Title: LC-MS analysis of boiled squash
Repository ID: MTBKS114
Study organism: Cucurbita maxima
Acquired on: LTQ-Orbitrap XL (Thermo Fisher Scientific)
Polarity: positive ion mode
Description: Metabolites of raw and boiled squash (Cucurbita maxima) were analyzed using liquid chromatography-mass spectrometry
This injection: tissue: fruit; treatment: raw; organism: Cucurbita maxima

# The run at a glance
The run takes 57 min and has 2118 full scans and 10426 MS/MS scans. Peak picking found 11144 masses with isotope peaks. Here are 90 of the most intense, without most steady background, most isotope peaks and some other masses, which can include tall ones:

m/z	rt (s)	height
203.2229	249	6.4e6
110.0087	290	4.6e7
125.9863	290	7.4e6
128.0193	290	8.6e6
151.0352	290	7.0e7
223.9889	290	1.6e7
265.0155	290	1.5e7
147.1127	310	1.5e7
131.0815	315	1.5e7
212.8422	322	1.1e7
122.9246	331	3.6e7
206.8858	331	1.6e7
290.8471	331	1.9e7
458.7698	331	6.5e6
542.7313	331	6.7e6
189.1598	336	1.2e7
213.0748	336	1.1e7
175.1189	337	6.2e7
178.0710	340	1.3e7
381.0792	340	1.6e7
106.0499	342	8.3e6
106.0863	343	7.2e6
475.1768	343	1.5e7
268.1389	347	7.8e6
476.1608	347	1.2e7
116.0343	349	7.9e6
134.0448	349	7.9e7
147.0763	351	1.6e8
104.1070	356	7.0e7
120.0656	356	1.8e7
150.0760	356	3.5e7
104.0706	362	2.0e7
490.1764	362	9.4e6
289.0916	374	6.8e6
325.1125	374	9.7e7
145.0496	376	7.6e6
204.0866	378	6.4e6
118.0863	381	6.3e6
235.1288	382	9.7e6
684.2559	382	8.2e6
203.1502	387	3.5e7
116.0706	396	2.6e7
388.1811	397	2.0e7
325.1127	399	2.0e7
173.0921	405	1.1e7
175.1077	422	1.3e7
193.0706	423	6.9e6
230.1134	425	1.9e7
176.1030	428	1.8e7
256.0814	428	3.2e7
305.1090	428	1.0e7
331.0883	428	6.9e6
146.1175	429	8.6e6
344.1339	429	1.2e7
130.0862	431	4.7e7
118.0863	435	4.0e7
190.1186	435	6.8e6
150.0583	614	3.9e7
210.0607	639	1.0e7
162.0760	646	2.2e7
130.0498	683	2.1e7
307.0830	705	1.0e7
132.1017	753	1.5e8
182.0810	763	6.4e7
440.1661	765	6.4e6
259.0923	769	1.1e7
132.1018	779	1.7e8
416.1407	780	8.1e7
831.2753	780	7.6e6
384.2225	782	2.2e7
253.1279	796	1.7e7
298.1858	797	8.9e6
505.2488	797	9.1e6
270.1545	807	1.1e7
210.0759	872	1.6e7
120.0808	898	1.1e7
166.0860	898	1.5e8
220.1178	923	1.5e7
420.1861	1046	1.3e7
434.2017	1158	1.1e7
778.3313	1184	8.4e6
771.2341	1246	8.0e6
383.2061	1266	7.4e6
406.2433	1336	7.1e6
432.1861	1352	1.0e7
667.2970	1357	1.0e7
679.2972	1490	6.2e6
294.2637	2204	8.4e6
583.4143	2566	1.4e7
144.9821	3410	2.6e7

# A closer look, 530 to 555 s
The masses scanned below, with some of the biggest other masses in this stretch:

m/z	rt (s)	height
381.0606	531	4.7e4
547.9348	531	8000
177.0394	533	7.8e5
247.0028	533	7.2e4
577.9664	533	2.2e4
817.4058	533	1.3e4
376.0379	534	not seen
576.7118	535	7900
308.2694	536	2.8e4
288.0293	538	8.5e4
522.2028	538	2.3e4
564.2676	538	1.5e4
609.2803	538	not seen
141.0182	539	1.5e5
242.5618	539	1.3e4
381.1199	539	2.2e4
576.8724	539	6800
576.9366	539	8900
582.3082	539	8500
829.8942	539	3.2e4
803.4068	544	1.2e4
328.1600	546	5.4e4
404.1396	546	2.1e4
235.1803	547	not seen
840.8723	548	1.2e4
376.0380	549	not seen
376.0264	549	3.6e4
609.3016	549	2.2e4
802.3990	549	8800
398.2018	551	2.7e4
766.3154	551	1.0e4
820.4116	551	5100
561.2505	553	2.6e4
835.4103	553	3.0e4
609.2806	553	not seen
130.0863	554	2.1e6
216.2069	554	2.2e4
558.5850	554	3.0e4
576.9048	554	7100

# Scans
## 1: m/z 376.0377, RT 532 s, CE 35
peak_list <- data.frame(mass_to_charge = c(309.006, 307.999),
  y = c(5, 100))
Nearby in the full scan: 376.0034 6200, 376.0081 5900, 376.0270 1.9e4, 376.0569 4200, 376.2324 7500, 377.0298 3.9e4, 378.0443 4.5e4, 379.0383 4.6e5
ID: Prochloraz, CCCN(CCOc1c(Cl)cc(Cl)cc1Cl)C(=O)n1ccnc1 or a close isomer (C15H16Cl3N3O2, [M+H]+). Confidence 1.00.
Annotated peaks: 307.999: C12H13Cl3NO2+ loss of C3H4N2
Chance of each structure for C15H16Cl3N3O2 [M+H]+: Prochloraz, CCCN(CCOc1c(Cl)cc(Cl)cc1Cl)C(=O)n1ccnc1 (37%) | other (63%)

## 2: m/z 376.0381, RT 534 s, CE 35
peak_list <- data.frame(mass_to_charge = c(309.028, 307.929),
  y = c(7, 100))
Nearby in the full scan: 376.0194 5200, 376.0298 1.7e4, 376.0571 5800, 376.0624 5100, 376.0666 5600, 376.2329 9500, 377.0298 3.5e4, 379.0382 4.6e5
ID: Ion formula C15H17Cl3N3O2+; adduct and structure open. This scan alone may not settle the call. Much of the strong signal is not assigned to this ion.

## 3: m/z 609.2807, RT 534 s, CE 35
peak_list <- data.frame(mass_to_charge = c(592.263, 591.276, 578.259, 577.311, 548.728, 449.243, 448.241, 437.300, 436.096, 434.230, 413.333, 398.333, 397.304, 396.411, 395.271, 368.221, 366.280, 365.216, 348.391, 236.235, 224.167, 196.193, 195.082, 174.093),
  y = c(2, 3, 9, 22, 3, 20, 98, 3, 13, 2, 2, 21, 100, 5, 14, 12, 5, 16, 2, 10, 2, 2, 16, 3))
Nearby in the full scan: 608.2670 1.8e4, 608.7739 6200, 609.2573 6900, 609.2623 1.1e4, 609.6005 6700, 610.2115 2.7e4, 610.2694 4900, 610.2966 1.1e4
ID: Best ion formula, uncertain: C33H41N2O9+. This scan alone may not settle the call.

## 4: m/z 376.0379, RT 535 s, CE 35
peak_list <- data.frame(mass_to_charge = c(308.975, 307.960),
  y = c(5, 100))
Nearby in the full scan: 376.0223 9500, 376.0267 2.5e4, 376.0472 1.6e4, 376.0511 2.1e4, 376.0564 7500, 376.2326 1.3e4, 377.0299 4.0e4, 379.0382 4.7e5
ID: Ion formula C15H17Cl3N3O2+; adduct and structure open. This scan alone may not settle the call. Much of the strong signal is not assigned to this ion.

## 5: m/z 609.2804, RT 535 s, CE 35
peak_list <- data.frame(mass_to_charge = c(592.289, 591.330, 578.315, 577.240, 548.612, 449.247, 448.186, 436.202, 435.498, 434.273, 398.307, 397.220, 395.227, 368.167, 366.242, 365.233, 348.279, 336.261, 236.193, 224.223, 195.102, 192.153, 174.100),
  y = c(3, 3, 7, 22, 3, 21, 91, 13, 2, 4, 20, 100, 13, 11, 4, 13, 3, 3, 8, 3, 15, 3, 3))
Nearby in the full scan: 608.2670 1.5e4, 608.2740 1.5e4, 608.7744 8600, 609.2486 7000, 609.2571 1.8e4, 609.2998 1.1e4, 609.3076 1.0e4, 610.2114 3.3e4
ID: Best ion formula, uncertain: C33H41N2O9+. Confidence 0.65.
Annotated peaks: 365.233: C21H33O5+ | 195.102: C11H15O3+

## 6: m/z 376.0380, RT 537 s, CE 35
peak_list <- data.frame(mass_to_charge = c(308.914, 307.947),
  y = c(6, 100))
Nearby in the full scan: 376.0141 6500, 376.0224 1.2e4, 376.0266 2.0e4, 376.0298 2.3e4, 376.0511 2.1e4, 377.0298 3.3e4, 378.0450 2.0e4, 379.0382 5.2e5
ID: Ion formula C15H17Cl3N3O2+; adduct and structure open. This scan alone may not settle the call. Much of the strong signal is not assigned to this ion.

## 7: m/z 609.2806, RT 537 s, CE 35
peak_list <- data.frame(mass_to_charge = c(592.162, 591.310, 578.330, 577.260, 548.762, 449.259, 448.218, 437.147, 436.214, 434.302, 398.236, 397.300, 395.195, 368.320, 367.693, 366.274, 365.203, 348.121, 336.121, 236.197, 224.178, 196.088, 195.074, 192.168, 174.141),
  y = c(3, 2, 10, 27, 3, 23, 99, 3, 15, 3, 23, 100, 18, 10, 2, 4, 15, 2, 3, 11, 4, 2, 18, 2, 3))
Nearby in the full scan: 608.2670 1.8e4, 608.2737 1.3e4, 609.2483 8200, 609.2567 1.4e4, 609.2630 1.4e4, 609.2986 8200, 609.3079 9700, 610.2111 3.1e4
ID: Best ion formula, uncertain: C33H41N2O9+. This scan alone may not settle the call. Confidence 0.79.
Annotated peaks: 577.260: C32H37N2O8+ loss of CH4O | 449.259: C31H33N2O+ | 436.214: C26H30NO5+ loss of C7H11NO4 | 395.195: C23H27N2O4+

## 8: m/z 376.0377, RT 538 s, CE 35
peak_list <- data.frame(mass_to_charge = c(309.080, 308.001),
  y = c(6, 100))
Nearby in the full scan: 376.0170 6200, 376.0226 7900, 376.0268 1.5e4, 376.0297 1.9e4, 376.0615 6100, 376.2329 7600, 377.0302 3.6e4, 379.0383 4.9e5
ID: [M+H]+ of C15H16Cl3N3O2; best candidate, uncertain: Prochloraz, CCCN(CCOc1c(Cl)cc(Cl)cc1Cl)C(=O)n1ccnc1. Confidence 0.69. Likely class: Phenol ethers. This scan alone may not settle the call.
Annotated peaks: 308.001: C12H13Cl3NO2+ loss of C3H4N2
Chance of each structure for C15H16Cl3N3O2 [M+H]+: Prochloraz, CCCN(CCOc1c(Cl)cc(Cl)cc1Cl)C(=O)n1ccnc1 (69%) | other (31%)

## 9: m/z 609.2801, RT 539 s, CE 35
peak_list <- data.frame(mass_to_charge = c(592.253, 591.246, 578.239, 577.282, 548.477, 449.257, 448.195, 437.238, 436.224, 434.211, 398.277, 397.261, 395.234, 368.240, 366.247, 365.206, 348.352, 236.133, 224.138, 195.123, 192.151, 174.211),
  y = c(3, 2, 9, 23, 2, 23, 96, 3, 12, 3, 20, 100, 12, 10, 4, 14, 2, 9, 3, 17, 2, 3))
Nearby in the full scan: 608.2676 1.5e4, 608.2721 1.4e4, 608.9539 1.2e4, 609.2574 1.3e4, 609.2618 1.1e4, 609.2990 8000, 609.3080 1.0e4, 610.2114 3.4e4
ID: [M+H]+ of C33H40N2O9; best candidate, uncertain: Reserpine, COC(=O)C1C2CC3c4[nH]c5cc(OC)ccc5c4CCN3CC2CC(OC(=O)c2cc(OC)c(OC)c(OC)c2)C1OC. Confidence 0.62.
Annotated peaks: 578.239: C32H36NO9+ loss of CH5N | 365.206: C19H29N2O5+ | 195.123: C8H19O5+
Chance of each structure for C33H40N2O9 [M+H]+: Reserpine, COC(=O)C1C2CC3c4[nH]c5cc(OC)ccc5c4CCN3CC2CC(OC(=O)c2cc(OC)c(OC)c(OC)c2)C1OC (62%) | Methoserpidine, COC(=O)C1C2CC3c4[nH]c5ccc(OC)cc5c4CCN3CC2CC(OC(=O)c2cc(OC)c(OC)c(OC)c2)C1OC (11%) | other (27%)

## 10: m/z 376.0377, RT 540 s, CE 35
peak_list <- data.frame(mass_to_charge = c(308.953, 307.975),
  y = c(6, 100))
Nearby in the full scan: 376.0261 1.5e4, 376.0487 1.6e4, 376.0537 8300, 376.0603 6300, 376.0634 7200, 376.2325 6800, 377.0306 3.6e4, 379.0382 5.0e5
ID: [M+H]+ of C15H16Cl3N3O2; best candidate, uncertain: Prochloraz, CCCN(CCOc1c(Cl)cc(Cl)cc1Cl)C(=O)n1ccnc1. This scan alone may not settle the call. Confidence 0.69.
Annotated peaks: 307.975: C10H9Cl3N3O2+ loss of C5H8
Chance of each structure for C15H16Cl3N3O2 [M+H]+: Prochloraz, CCCN(CCOc1c(Cl)cc(Cl)cc1Cl)C(=O)n1ccnc1 (69%) | other (31%)

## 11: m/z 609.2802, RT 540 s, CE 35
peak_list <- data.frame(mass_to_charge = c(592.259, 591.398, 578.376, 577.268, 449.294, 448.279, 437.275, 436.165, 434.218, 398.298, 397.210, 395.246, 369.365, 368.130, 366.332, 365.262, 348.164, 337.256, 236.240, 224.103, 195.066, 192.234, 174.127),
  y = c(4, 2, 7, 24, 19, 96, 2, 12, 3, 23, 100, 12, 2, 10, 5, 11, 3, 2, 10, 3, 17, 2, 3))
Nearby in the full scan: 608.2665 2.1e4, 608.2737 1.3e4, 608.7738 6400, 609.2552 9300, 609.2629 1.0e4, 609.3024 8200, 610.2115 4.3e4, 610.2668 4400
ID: [M+H]+ of C33H40N2O9; best candidate, uncertain: Reserpine, COC(=O)C1C2CC3c4[nH]c5cc(OC)ccc5c4CCN3CC2CC(OC(=O)c2cc(OC)c(OC)c(OC)c2)C1OC. Confidence 0.56.
Annotated peaks: 397.210: C23H29N2O4+ | 195.066: C10H11O4+
Chance of each structure for C33H40N2O9 [M+H]+: Reserpine, COC(=O)C1C2CC3c4[nH]c5cc(OC)ccc5c4CCN3CC2CC(OC(=O)c2cc(OC)c(OC)c(OC)c2)C1OC (56%) | Methoserpidine, COC(=O)C1C2CC3c4[nH]c5ccc(OC)cc5c4CCN3CC2CC(OC(=O)c2cc(OC)c(OC)c(OC)c2)C1OC (16%) | other (28%)

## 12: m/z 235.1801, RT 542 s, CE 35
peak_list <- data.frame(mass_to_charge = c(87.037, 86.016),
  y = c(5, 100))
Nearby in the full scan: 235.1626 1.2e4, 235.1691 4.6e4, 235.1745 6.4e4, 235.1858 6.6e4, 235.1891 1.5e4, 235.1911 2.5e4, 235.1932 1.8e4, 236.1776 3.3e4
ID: Best ion formula, uncertain: C14H23N2O+. Confidence 0.67.

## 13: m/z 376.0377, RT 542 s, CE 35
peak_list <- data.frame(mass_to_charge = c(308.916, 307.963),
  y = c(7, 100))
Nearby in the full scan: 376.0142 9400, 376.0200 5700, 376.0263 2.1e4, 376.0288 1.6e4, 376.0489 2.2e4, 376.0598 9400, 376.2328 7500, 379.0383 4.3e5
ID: Ion formula C15H17Cl3N3O2+; adduct and structure open. This scan alone may not settle the call. Much of the strong signal is not assigned to this ion.

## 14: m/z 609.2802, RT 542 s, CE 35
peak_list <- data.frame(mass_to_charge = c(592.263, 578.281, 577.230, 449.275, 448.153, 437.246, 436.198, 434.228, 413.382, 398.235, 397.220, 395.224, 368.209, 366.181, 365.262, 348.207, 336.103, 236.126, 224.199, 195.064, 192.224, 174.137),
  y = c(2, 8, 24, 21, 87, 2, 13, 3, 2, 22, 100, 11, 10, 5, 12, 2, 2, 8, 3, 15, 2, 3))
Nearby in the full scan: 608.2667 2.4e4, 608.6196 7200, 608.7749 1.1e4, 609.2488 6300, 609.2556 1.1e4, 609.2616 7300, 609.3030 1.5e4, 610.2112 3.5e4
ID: [M+H]+ of C33H40N2O9; best candidate, uncertain: Reserpine, COC(=O)C1C2CC3c4[nH]c5cc(OC)ccc5c4CCN3CC2CC(OC(=O)c2cc(OC)c(OC)c(OC)c2)C1OC. This scan alone may not settle the call. Confidence 0.58.
Annotated peaks: 436.198: C22H30NO8+ loss of C11H11NO | 368.209: C19H30NO6+ | 195.064: C10H11O4+
Chance of each structure for C33H40N2O9 [M+H]+: Reserpine, COC(=O)C1C2CC3c4[nH]c5cc(OC)ccc5c4CCN3CC2CC(OC(=O)c2cc(OC)c(OC)c(OC)c2)C1OC (58%) | Methoserpidine, COC(=O)C1C2CC3c4[nH]c5ccc(OC)cc5c4CCN3CC2CC(OC(=O)c2cc(OC)c(OC)c(OC)c2)C1OC (9%) | other (33%)

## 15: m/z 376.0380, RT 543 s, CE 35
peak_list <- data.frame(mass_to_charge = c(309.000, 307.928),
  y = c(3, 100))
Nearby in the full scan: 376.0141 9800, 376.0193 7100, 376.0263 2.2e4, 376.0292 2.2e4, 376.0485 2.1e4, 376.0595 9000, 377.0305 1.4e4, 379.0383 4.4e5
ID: Ion formula C15H17Cl3N3O2+; adduct and structure open. This scan alone may not settle the call. Much of the strong signal is not assigned to this ion.

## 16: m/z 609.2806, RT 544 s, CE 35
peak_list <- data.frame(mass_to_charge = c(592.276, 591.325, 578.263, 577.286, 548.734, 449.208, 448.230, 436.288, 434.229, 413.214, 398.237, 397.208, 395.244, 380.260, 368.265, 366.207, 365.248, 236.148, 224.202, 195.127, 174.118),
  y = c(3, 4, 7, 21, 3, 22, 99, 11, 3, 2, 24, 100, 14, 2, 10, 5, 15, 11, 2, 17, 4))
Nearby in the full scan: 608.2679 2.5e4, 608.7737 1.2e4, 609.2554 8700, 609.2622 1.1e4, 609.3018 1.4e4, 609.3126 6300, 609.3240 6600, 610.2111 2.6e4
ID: [M+H]+ of C33H40N2O9; best candidate, uncertain: Reserpine, COC(=O)C1C2CC3c4[nH]c5cc(OC)ccc5c4CCN3CC2CC(OC(=O)c2cc(OC)c(OC)c(OC)c2)C1OC. Confidence 0.56. Likely class: Corynanthean-type alkaloids.
Annotated peaks: 366.207: C23H28NO3+ | 365.248: C25H33O2+ | 236.148: C10H22NO5+
Chance of each structure for C33H40N2O9 [M+H]+: Reserpine, COC(=O)C1C2CC3c4[nH]c5cc(OC)ccc5c4CCN3CC2CC(OC(=O)c2cc(OC)c(OC)c(OC)c2)C1OC (56%) | Methoserpidine, COC(=O)C1C2CC3c4[nH]c5ccc(OC)cc5c4CCN3CC2CC(OC(=O)c2cc(OC)c(OC)c(OC)c2)C1OC (7%) | other (37%)

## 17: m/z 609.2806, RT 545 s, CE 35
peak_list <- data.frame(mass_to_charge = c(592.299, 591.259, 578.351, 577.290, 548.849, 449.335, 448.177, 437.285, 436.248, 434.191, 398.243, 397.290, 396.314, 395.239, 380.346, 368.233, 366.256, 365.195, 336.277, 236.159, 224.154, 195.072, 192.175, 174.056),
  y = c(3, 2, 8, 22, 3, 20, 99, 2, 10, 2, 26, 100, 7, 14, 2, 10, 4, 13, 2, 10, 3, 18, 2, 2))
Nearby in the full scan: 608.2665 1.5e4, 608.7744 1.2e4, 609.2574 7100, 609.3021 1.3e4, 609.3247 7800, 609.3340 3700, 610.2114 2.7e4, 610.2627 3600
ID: [M+H]+ of C33H40N2O9; best candidate, uncertain: Reserpine, COC(=O)C1C2CC3c4[nH]c5cc(OC)ccc5c4CCN3CC2CC(OC(=O)c2cc(OC)c(OC)c(OC)c2)C1OC. This scan alone may not settle the call. Confidence 0.52.
Annotated peaks: 448.177: C26H26NO6+ loss of C7H15NO3 | 436.248: C27H34NO4+ loss of C6H7NO5 | 397.290: C30H37+
Chance of each structure for C33H40N2O9 [M+H]+: Reserpine, COC(=O)C1C2CC3c4[nH]c5cc(OC)ccc5c4CCN3CC2CC(OC(=O)c2cc(OC)c(OC)c(OC)c2)C1OC (52%) | Methoserpidine, COC(=O)C1C2CC3c4[nH]c5ccc(OC)cc5c4CCN3CC2CC(OC(=O)c2cc(OC)c(OC)c(OC)c2)C1OC (12%) | other (36%)

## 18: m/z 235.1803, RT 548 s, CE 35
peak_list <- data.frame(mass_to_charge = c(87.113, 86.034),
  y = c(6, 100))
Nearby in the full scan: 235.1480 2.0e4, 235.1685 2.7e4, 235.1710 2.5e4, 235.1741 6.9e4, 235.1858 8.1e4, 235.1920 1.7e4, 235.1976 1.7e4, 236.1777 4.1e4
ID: Best ion formula, uncertain: C14H23N2O+. Much of the strong signal is not assigned to this ion.

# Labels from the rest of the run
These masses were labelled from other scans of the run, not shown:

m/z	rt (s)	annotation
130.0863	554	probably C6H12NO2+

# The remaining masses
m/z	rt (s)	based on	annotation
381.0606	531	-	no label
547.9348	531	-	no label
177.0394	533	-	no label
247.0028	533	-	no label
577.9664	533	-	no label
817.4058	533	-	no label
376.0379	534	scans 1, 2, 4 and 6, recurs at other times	Prochloraz or an isomer, C15H16Cl3N3O2 [M+H]+ (not in the survey scan, so doubtful) (perhaps background, or a peak's tail)
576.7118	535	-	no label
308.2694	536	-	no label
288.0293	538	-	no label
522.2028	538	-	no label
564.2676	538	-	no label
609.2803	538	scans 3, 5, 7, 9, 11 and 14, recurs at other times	tentatively Reserpine, C33H40N2O9 [M+H]+, often an added standard (not in the survey scan, so doubtful) (perhaps background, or a peak's tail)
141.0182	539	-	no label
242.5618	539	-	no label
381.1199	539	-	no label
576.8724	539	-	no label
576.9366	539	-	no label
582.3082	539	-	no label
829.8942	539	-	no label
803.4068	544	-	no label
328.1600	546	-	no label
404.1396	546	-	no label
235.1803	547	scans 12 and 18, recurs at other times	tentatively C14H23N2O+ (not in the survey scan, so doubtful) (perhaps background, or a peak's tail)
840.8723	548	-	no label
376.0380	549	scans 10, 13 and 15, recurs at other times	tentatively Prochloraz, C15H16Cl3N3O2 [M+H]+ (not in the survey scan, so doubtful) (perhaps background, or a peak's tail)
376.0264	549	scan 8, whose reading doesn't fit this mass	no label
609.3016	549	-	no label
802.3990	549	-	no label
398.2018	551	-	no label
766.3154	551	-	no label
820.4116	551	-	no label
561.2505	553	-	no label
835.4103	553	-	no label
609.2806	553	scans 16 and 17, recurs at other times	tentatively Reserpine, C33H40N2O9 [M+H]+, often an added standard (not in the survey scan, so doubtful) (perhaps background, or a peak's tail)
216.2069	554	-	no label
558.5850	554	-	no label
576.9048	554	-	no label